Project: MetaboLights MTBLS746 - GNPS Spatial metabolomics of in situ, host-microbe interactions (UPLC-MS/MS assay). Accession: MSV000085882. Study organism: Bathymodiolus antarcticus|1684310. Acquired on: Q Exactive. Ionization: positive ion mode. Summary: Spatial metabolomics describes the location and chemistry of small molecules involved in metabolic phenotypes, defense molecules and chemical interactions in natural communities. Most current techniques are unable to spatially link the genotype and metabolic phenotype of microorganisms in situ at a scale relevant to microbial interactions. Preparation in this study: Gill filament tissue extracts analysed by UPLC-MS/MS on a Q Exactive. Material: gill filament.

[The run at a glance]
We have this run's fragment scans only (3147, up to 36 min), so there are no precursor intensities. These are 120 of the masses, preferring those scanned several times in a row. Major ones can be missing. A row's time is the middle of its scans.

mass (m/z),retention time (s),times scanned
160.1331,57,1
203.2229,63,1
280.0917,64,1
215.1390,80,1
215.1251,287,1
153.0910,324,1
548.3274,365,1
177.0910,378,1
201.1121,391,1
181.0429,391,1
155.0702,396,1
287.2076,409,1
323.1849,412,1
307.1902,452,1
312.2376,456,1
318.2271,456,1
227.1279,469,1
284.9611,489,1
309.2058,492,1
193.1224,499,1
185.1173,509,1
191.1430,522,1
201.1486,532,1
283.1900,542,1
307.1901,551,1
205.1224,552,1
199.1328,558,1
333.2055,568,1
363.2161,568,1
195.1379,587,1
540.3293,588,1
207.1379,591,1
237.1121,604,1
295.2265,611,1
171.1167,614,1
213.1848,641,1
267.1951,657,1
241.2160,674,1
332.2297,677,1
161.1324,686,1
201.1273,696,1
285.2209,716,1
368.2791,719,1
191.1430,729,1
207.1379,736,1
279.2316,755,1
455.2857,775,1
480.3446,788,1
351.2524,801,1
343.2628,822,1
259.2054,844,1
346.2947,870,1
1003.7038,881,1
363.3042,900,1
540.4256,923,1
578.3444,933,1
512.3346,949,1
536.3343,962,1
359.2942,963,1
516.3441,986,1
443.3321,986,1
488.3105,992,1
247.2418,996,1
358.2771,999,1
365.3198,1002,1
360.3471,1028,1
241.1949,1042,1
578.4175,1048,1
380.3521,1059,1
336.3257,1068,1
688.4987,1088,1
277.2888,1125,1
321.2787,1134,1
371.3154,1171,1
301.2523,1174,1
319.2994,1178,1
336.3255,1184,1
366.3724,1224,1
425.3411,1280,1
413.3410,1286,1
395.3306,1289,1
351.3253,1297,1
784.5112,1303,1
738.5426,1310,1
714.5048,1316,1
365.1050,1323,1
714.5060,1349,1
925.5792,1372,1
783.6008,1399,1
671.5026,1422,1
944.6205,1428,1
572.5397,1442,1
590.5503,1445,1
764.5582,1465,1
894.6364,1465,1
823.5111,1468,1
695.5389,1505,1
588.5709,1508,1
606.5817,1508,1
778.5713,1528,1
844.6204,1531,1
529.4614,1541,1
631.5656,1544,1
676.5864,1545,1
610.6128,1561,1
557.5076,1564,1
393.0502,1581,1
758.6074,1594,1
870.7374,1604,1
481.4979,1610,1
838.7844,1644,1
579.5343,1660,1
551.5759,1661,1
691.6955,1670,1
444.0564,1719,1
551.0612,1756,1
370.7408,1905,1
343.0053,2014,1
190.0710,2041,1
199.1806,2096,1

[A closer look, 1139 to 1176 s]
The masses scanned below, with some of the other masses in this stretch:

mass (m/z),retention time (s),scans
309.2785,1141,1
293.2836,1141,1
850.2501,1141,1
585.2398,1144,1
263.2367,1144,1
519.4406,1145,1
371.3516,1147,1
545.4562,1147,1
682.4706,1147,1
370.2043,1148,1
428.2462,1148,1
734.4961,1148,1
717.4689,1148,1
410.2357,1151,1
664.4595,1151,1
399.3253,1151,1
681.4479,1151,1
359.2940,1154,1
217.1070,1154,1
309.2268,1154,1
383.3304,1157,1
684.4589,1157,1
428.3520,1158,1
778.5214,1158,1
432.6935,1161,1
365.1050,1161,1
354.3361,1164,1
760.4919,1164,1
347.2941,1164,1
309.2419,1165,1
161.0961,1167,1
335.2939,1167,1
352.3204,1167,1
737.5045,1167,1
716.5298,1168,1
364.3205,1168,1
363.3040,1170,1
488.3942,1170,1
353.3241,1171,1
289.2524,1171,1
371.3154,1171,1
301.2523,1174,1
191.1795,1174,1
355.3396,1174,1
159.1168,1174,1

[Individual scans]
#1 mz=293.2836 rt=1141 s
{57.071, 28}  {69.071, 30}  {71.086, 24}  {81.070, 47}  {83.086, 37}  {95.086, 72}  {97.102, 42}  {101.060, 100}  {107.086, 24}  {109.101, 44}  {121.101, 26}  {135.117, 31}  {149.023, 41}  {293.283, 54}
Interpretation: Fragments with one fitting formula: 135.117 C10H15+, 109.101 C8H13+, 107.086 C8H11+, 97.102 C7H13+, 95.086 C7H11+, 83.086 C6H11+, 81.070 C6H9+, 71.086 C5H11+, 69.071 C5H9+.

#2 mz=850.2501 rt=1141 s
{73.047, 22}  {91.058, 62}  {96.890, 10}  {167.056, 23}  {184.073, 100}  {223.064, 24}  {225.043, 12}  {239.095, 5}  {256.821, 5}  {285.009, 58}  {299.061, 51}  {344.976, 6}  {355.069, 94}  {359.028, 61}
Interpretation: Reads as siloxane background ion.

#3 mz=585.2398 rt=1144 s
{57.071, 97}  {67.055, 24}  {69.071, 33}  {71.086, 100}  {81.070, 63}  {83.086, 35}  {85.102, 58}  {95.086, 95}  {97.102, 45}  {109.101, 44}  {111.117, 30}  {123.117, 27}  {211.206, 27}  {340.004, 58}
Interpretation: Fragments with one fitting formula: 123.117 C9H15+, 111.117 C8H15+, 109.101 C8H13+, 97.102 C7H13+, 95.086 C7H11+, 85.102 C6H13+, 83.086 C6H11+, 81.070 C6H9+, 71.086 C5H11+, 69.071 C5H9+, 67.055 C5H7+.

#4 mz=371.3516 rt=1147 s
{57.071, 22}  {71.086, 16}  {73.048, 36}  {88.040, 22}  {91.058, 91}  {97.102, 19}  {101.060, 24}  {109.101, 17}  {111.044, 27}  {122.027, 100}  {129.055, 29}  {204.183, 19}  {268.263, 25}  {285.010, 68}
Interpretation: Fragments with one fitting formula: 129.055 C6H9O3+, 111.044 C6H7O2+, 109.101 C8H13+, 101.060 C5H9O2+, 97.102 C7H13+, 88.040 C3H6NO2+, 71.086 C5H11+.

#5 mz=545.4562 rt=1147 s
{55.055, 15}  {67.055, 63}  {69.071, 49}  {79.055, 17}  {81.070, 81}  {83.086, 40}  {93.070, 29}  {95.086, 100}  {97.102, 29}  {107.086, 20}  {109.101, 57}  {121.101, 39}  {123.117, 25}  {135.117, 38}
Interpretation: Ion formula probably C35H61O4+.
Fragment ions: 55.055 = C4H7+; 67.055 = C5H7+; 69.071 = C5H9+; 79.055 = C6H7+; 81.070 = C6H9+; 83.086 = C6H11+; 93.070 = C7H9+; 95.086 = C7H11+; 97.102 = C7H13+; 107.086 = C8H11+; 109.101 = C8H13+; 123.117 = C9H15+; 135.117 = C10H15+

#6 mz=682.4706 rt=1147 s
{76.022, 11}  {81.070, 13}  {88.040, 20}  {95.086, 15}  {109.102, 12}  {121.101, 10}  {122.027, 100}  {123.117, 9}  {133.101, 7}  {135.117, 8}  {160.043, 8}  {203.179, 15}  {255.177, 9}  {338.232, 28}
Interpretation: Fragments with one fitting formula: 135.117 C10H15+, 133.101 C10H13+, 123.117 C9H15+, 109.102 C8H13+, 95.086 C7H11+, 88.040 C3H6NO2+, 81.070 C6H9+.

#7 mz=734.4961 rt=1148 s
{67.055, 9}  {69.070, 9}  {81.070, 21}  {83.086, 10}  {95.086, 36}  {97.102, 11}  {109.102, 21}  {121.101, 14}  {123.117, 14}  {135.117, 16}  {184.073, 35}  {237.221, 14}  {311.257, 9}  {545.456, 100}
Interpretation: The ion is C38H73NO10P+. Likely class: Glycerophospholipids.
Fragment ions: 67.055 = C5H7+; 69.070 = C5H9+; 81.070 = C6H9+; 83.086 = C6H11+; 95.086 = C7H11+; 97.102 = C7H13+; 109.102 = C8H13+; 123.117 = C9H15+; 135.117 = C10H15+; 184.073 = C5H15NO4P+; 237.221 = C16H29O+; 545.456 = C35H61O4+

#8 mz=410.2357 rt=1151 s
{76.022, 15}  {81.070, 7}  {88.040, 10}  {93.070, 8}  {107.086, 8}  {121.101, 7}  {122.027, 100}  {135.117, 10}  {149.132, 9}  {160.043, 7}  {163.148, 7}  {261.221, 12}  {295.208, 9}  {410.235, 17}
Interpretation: Ion formula probably C22H36NO4S+.
Fragment ions: 76.022 = C2H6NS+; 81.070 = C6H9+; 88.040 = C3H6NO2+; 93.070 = C7H9+; 107.086 = C8H11+; 122.027 = C3H8NO2S+; 135.117 = C10H15+; 149.132 = C11H17+; 160.043 = C6H10NO2S+; 163.148 = C12H19+; 410.235 = precursor

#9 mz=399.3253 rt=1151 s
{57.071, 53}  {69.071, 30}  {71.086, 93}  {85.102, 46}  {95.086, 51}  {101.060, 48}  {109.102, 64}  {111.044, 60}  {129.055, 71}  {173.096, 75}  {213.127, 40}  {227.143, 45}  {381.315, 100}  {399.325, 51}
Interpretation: The ion is C27H43O2+. Likely class: Steroids and steroid derivatives.
Structure candidates, most likely first: CC(C)CCCC(C)C1CCC2C3C=CC4=CC(=O)CC(O)C4(C)C3CCC12C as [M+H]+ (0.07); CC(C)CCCC(C)C1CCC2C3=C(CCC21C)C1(C)CCC(=O)C2OC21CC3 as [M+H]+ (0.06); CC(C)CCCC(C)C1CCC2C3C=CC4=CC(=O)C(O)CC4(C)C3CCC12C as [M+H]+ (0.06); DHCEO, CC(C)CCCC(C)C1CCC2C3=CC(=O)C4(O)CC(O)CCC4(C)C3CCC21C as [M+H-H2O]+ (0.06); other (0.75)
Fragment ions: 57.071 = C4H9+; 69.071 = C5H9+; 71.086 = C5H11+; 85.102 = C6H13+; 95.086 = C7H11+; 101.060 = C5H9O2+; 109.102 = C8H13+; 111.044 = C6H7O2+; 173.096 = C12H13O+; 213.127 = C15H17O+; 227.143 = C16H19O+; 381.315 = C27H41O+ (H2O lost); 399.325 = precursor

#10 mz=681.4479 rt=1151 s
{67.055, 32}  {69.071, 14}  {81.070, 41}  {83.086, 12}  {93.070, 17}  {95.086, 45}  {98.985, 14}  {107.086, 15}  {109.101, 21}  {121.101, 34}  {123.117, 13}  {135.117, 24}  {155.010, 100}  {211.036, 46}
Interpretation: Formula candidates: C38H66O8P+, score 0.66. Top candidate: [M+H]+ of C38H65O8P. Assuming C38H66O8P+: peaks explained: 211.036 C6H12O6P+, 155.010 C3H8O5P+, 135.117 C10H15+, 123.117 C9H15+, 109.101 C8H13+, 107.086 C8H11+, 98.985 H4O4P+, 95.086 C7H11+, 93.070 C7H9+, 83.086 C6H11+, 81.070 C6H9+, 69.071 C5H9+, 67.055 C5H7+.

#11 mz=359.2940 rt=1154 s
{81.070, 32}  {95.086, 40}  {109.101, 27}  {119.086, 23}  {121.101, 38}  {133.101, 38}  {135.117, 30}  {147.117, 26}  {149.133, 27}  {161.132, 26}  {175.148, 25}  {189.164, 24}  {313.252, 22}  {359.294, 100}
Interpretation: The ion is C24H39O2+. Likely class: Steroids and steroid derivatives.
Fragment ions: 81.070 = C6H9+; 95.086 = C7H11+; 109.101 = C8H13+; 119.086 = C9H11+; 133.101 = C10H13+; 135.117 = C10H15+; 147.117 = C11H15+; 149.133 = C11H17+; 161.132 = C12H17+; 175.148 = C13H19+; 189.164 = C14H21+; 359.294 = precursor

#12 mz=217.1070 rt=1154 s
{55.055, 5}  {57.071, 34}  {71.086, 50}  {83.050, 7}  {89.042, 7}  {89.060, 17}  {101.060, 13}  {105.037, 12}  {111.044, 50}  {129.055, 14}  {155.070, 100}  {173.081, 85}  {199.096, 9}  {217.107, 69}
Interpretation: The ion is C10H17O5+.
Fragment ions: 55.055 = C4H7+; 57.071 = C4H9+; 71.086 = C5H11+; 83.050 = C5H7O+; 89.060 = C4H9O2+; 101.060 = C5H9O2+; 111.044 = C6H7O2+; 129.055 = C6H9O3+ (C4H8O2 lost); 155.070 = C8H11O3+ (C2H6O2 lost); 173.081 = C8H13O4+ (C2H4O lost); 199.096 = C10H15O4+ (H2O lost); 217.107 = precursor

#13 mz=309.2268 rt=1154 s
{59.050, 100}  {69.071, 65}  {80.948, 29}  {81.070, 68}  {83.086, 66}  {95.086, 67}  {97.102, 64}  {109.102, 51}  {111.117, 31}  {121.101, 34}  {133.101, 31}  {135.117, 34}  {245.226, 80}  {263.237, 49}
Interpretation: Ion formula probably C15H33O6+.
Fragment ions: 59.050 = C3H7O+; 69.071 = C5H9+; 81.070 = C6H9+; 83.086 = C6H11+; 95.086 = C7H11+; 97.102 = C7H13+; 109.102 = C8H13+; 111.117 = C8H15+; 133.101 = C10H13+; 135.117 = C10H15+

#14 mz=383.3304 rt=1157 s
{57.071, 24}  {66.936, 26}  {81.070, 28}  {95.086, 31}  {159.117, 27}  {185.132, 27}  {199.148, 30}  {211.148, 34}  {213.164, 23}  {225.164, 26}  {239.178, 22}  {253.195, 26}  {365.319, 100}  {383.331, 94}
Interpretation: The ion is C27H43O+. Likely class: Steroids and steroid derivatives.
Structure candidates, most likely first: CC(C)CCCC(C)C1CCC2C3C(=O)CC4CC(O)CCC4(C)C3CC(O)C12C as [M+H-2H2O]+ (0.07); CC(C)CCCC(C)C1CC=C2C3=C(CCC21C)C1(C)CCC(O)CC1=CC3 as [M+H]+ (0.04); other (0.89)
Fragment ions: 57.071 = C4H9+; 81.070 = C6H9+; 95.086 = C7H11+; 159.117 = C12H15+; 185.132 = C14H17+; 199.148 = C15H19+; 211.148 = C16H19+; 213.164 = C16H21+; 225.164 = C17H21+; 253.195 = C19H25+; 383.331 = precursor

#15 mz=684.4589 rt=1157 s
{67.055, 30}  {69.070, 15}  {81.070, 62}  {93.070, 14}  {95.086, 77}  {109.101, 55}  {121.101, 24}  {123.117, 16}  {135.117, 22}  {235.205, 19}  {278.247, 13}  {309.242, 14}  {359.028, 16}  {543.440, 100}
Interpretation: Level 3: PE 32:4 | C37H66NO8P | [M+H]+. Sum composition; the individual chains are not resolved.
Fragment ions: 67.055 = C5H7+; 69.070 = C5H9+; 81.070 = C6H9+; 93.070 = C7H9+; 95.086 = C7H11+; 109.101 = C8H13+; 123.117 = C9H15+; 135.117 = C10H15+; 235.205 = C16H27O+

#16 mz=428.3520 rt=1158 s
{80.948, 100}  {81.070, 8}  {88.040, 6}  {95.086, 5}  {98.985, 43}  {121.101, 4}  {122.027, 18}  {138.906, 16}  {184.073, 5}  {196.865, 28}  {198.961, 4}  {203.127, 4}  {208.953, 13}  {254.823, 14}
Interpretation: Fragments with one fitting formula: 95.086 C7H11+, 88.040 C3H6NO2+, 81.070 C6H9+.

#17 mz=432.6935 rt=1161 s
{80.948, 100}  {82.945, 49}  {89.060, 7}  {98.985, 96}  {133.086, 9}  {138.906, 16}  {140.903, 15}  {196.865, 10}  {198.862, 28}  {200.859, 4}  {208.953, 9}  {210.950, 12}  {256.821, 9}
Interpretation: Reads as inorganic or metal-containing ion.

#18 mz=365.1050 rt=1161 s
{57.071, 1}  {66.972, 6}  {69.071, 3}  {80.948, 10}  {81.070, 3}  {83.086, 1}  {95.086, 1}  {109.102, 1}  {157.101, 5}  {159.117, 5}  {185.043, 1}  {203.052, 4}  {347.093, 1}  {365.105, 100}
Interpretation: Ion formula probably C12H22NaO11+. Likely class: Organooxygen compounds.
Fragment ions: 57.071 = C4H9+; 69.071 = C5H9+; 81.070 = C6H9+; 83.086 = C6H11+; 95.086 = C7H11+; 109.102 = C8H13+; 185.043 = C6H10NaO5+; 203.052 = C6H12NaO6+; 365.105 = precursor

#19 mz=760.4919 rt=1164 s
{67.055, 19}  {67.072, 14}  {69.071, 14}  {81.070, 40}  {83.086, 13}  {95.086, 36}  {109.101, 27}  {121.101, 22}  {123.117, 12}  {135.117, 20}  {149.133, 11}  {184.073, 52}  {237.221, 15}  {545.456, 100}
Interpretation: Formula only (level 4): ion C43H71NO8P+; adduct uncertain.
Fragment ions: 67.055 = C5H7+; 69.071 = C5H9+; 81.070 = C6H9+; 83.086 = C6H11+; 95.086 = C7H11+; 109.101 = C8H13+; 123.117 = C9H15+; 135.117 = C10H15+; 149.133 = C11H17+; 184.073 = C5H15NO4P+; 237.221 = C16H29O+; 545.456 = C35H61O4+

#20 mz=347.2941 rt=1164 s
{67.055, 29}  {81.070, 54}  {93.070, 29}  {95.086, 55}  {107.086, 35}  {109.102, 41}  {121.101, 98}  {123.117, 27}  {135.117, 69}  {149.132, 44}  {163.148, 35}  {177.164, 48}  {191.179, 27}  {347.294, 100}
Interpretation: Level 3: related to the [M+H-H2O]+ ion of Lithocholic acid, CC(CCC(=O)O)C1CCC2C3CCC4CC(O)CCC4(C)C3CCC12C, with -C (-12.0000 Da). Ion formula C23H39O2+. The link is tentative.
Fragment ions: 67.055 = C5H7+; 81.070 = C6H9+; 93.070 = C7H9+; 95.086 = C7H11+; 107.086 = C8H11+; 109.102 = C8H13+; 123.117 = C9H15+; 135.117 = C10H15+; 149.132 = C11H17+; 163.148 = C12H19+; 177.164 = C13H21+; 191.179 = C14H23+; 347.294 = precursor

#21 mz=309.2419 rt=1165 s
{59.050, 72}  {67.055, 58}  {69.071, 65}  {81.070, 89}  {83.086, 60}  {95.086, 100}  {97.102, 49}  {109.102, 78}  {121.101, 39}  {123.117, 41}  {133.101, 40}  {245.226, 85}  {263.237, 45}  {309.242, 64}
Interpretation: The ion is C19H33O3+.
Fragment ions: 59.050 = C3H7O+; 67.055 = C5H7+; 69.071 = C5H9+; 81.070 = C6H9+; 83.086 = C6H11+; 95.086 = C7H11+; 97.102 = C7H13+; 109.102 = C8H13+; 123.117 = C9H15+; 133.101 = C10H13+; 245.226 = C18H29+ (CH2O2 + H2O lost); 263.237 = C18H31O+ (CH2O2 lost); 309.242 = precursor

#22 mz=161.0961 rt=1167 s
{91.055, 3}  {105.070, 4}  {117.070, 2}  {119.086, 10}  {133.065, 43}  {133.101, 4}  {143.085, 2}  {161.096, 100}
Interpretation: The ion is C11H13O+.
Fragment ions: 91.055 = C7H7+ (C4H6O lost); 105.070 = C8H9+ (C3H4O lost); 119.086 = C9H11+ (C2H2O lost); 133.065 = C9H9O+ (C2H4 lost); 133.101 = C10H13+ (CO lost); 161.096 = precursor

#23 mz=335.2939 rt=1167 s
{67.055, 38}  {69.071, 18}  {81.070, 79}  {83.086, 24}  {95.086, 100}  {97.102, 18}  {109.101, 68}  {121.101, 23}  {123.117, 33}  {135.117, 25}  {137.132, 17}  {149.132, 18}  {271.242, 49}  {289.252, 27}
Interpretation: The ion is C22H39O2+.
Fragment ions: 67.055 = C5H7+; 69.071 = C5H9+; 81.070 = C6H9+; 83.086 = C6H11+; 95.086 = C7H11+; 97.102 = C7H13+; 109.101 = C8H13+; 123.117 = C9H15+; 135.117 = C10H15+; 137.132 = C10H17+; 149.132 = C11H17+; 271.242 = C20H31+

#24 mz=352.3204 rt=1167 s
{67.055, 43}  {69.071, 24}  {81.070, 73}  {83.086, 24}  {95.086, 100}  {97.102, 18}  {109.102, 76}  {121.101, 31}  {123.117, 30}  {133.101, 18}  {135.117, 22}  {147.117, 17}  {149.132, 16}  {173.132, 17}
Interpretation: C22H42NO2+; most likely C22H38O2 as [M+NH4]+. No structure assigned. Likely class: Fatty Acyls.
Fragment ions: 67.055 = C5H7+; 69.071 = C5H9+; 81.070 = C6H9+; 83.086 = C6H11+; 95.086 = C7H11+; 97.102 = C7H13+; 109.102 = C8H13+; 123.117 = C9H15+; 133.101 = C10H13+; 135.117 = C10H15+; 147.117 = C11H15+; 149.132 = C11H17+; 173.132 = C13H17+

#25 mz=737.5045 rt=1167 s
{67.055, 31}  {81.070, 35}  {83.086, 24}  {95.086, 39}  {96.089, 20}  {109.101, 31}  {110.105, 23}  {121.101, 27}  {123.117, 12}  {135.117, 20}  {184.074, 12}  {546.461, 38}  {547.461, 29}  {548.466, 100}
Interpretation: Fragments with one fitting formula: 135.117 C10H15+, 123.117 C9H15+, 109.101 C8H13+, 95.086 C7H11+, 83.086 C6H11+, 81.070 C6H9+, 67.055 C5H7+.

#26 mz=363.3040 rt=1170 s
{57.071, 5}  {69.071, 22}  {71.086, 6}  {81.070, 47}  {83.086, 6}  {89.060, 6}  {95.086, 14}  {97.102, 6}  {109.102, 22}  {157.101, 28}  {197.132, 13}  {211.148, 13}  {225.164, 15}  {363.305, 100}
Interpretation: Ion formula probably C27H39+.
Fragment ions: 57.071 = C4H9+; 69.071 = C5H9+; 71.086 = C5H11+; 81.070 = C6H9+; 83.086 = C6H11+; 95.086 = C7H11+; 97.102 = C7H13+; 109.102 = C8H13+; 157.101 = C12H13+; 197.132 = C15H17+; 211.148 = C16H19+; 225.164 = C17H21+; 363.305 = precursor

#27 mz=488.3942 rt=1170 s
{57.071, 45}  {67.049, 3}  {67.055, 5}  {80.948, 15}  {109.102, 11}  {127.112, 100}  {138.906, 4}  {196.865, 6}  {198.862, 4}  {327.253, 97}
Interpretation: Ion formula probably C27H54NO6+.
Fragment ions: 57.071 = C4H9+; 67.055 = C5H7+; 109.102 = C8H13+; 127.112 = C8H15O+

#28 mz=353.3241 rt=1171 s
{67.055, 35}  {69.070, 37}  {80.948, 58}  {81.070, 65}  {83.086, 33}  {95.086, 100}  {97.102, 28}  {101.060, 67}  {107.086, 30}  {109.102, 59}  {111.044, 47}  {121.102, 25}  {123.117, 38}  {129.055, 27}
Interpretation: Likely the lipid FA 22:3 (C22H38O2, [M+NH4]+). What was isolated is the M+1 isotope of that ion.

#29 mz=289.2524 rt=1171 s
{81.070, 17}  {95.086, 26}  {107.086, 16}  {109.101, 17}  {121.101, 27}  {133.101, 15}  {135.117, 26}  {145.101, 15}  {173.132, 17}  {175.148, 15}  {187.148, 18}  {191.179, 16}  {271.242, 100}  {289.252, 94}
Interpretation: The ion is C20H33O+. Likely class: Fatty Acyls.
Fragment ions: 81.070 = C6H9+; 95.086 = C7H11+; 107.086 = C8H11+; 109.101 = C8H13+; 133.101 = C10H13+; 135.117 = C10H15+; 145.101 = C11H13+; 173.132 = C13H17+; 175.148 = C13H19+; 187.148 = C14H19+; 191.179 = C14H23+ (C6H10O lost); 271.242 = C20H31+ (H2O lost); 289.252 = precursor

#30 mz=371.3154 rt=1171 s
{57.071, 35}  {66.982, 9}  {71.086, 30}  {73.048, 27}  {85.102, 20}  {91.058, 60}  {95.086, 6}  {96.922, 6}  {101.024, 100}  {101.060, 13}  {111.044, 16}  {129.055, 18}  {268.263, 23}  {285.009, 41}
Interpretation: C22H43O4+; most likely C22H42O4 as [M+H]+. No structure assigned. Likely class: Fatty Acyls.
Structure candidates for C22H42O4 [M+H]+, most likely first: 4-octadecoxy-4-oxobutanoic acid, CCCCCCCCCCCCCCCCCCOC(=O)CCC(=O)O (0.11); 1-O-ethyl 4-O-hexadecyl butanedioate, CCCCCCCCCCCCCCCCOC(=O)CCC(=O)OCC (0.07); other (0.82)
Fragment ions: 57.071 = C4H9+; 71.086 = C5H11+; 85.102 = C6H13+; 95.086 = C7H11+; 101.024 = C4H5O3+; 101.060 = C5H9O2+; 111.044 = C6H7O2+; 129.055 = C6H9O3+

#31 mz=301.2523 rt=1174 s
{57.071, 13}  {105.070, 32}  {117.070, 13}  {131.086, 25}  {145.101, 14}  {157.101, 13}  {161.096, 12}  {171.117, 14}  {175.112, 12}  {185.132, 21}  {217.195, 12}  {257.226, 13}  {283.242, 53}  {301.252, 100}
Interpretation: The ion is C21H33O+.
Fragment ions: 57.071 = C4H9+; 105.070 = C8H9+; 117.070 = C9H9+; 131.086 = C10H11+; 145.101 = C11H13+; 157.101 = C12H13+; 161.096 = C11H13O+; 171.117 = C13H15+; 175.112 = C12H15O+; 185.132 = C14H17+; 217.195 = C16H25+ (C5H8O lost); 257.226 = C19H29+ (C2H4O lost); 301.252 = precursor

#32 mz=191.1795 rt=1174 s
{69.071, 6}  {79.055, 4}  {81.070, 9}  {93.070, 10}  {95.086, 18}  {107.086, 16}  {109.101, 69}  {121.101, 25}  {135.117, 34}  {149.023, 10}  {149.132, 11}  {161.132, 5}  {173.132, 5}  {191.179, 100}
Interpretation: The ion is C14H23+.
Fragment ions: 69.071 = C5H9+; 79.055 = C6H7+; 81.070 = C6H9+; 93.070 = C7H9+ (C7H14 lost); 95.086 = C7H11+ (C7H12 lost); 107.086 = C8H11+ (C6H12 lost); 109.101 = C8H13+ (C6H10 lost); 135.117 = C10H15+ (C4H8 lost); 149.132 = C11H17+ (C3H6 lost); 161.132 = C12H17+ (C2H6 lost); 191.179 = precursor

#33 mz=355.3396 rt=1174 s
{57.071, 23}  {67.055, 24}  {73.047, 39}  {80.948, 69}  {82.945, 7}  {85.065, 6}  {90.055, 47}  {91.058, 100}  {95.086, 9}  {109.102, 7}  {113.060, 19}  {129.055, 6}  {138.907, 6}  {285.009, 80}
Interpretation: Ion formula probably C22H44NO2+. What was isolated is the M+1 isotope of that ion.

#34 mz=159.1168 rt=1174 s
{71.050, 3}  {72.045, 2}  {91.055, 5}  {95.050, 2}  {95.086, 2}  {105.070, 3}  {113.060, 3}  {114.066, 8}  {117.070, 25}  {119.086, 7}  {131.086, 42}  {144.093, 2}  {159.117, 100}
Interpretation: The ion is C12H15+. May be an in-source fragment.
Fragment ions: 91.055 = C7H7+ (C5H8 lost); 95.086 = C7H11+ (C5H4 lost); 105.070 = C8H9+ (C4H6 lost); 117.070 = C9H9+ (C3H6 lost); 119.086 = C9H11+ (C3H4 lost); 131.086 = C10H11+ (C2H4 lost); 159.117 = precursor

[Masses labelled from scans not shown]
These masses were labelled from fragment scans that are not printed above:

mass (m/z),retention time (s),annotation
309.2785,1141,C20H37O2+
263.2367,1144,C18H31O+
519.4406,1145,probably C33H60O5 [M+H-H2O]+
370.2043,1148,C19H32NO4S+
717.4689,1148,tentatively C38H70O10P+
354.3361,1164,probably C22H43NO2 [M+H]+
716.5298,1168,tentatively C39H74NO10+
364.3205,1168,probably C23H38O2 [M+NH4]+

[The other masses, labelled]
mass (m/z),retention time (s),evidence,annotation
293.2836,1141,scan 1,no label
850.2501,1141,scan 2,probably a siloxane background ion
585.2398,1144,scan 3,no label
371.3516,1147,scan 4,no label
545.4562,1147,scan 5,tentatively C35H61O4+
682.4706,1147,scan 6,no label
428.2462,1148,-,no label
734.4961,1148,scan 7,C38H73NO10P+
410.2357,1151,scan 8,tentatively C22H36NO4S+
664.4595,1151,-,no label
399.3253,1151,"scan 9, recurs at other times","C27H43O2+ (perhaps background, or a peak's tail)"
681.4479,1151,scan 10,no label
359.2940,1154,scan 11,C24H39O2+
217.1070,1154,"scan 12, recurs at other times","C10H17O5+ (perhaps background, or a peak's tail)"
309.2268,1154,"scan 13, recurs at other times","tentatively C15H33O6+ (perhaps background, or a peak's tail)"
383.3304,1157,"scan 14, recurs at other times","C27H43O+ (perhaps background, or a peak's tail)"
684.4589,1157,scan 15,"PE 32:4, C37H66NO8P [M+H]+"
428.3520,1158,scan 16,no label
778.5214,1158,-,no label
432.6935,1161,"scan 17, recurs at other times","probably an inorganic or metal-containing ion (perhaps background, or a peak's tail)"
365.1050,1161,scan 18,tentatively C12H22NaO11+
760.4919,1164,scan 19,C43H71NO8P+
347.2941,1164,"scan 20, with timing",probably [M+H]+ of the molecule that gives 364.3205 (C23H38O2)
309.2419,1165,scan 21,C19H33O3+
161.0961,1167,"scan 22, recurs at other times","C11H13O+ (perhaps background, or a peak's tail)"
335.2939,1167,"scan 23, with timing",probably [M+H]+ of the molecule that gives 352.3204 (C22H38O2)
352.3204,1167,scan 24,probably C22H38O2 [M+NH4]+
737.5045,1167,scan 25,no label
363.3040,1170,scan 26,tentatively C27H39+
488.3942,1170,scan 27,tentatively C27H54NO6+
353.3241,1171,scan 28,perhaps an isotope peak of C22H42NO2+
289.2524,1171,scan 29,C20H33O+
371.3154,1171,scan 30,probably C22H42O4 [M+H]+
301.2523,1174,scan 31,C21H33O+
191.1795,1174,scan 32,C14H23+
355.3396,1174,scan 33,perhaps an isotope peak of C22H44NO2+
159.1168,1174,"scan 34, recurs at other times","C12H15+ (perhaps background, or a peak's tail)"

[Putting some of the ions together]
- At 1167 s, 2 masses probably come from one molecule, C22H38O2: 352.3204 [M+NH4]+ and 335.2939 [M+H]+.
- At 1168 s, 2 masses probably come from one molecule, C23H38O2: 364.3205 [M+NH4]+ and 347.2941 [M+H]+.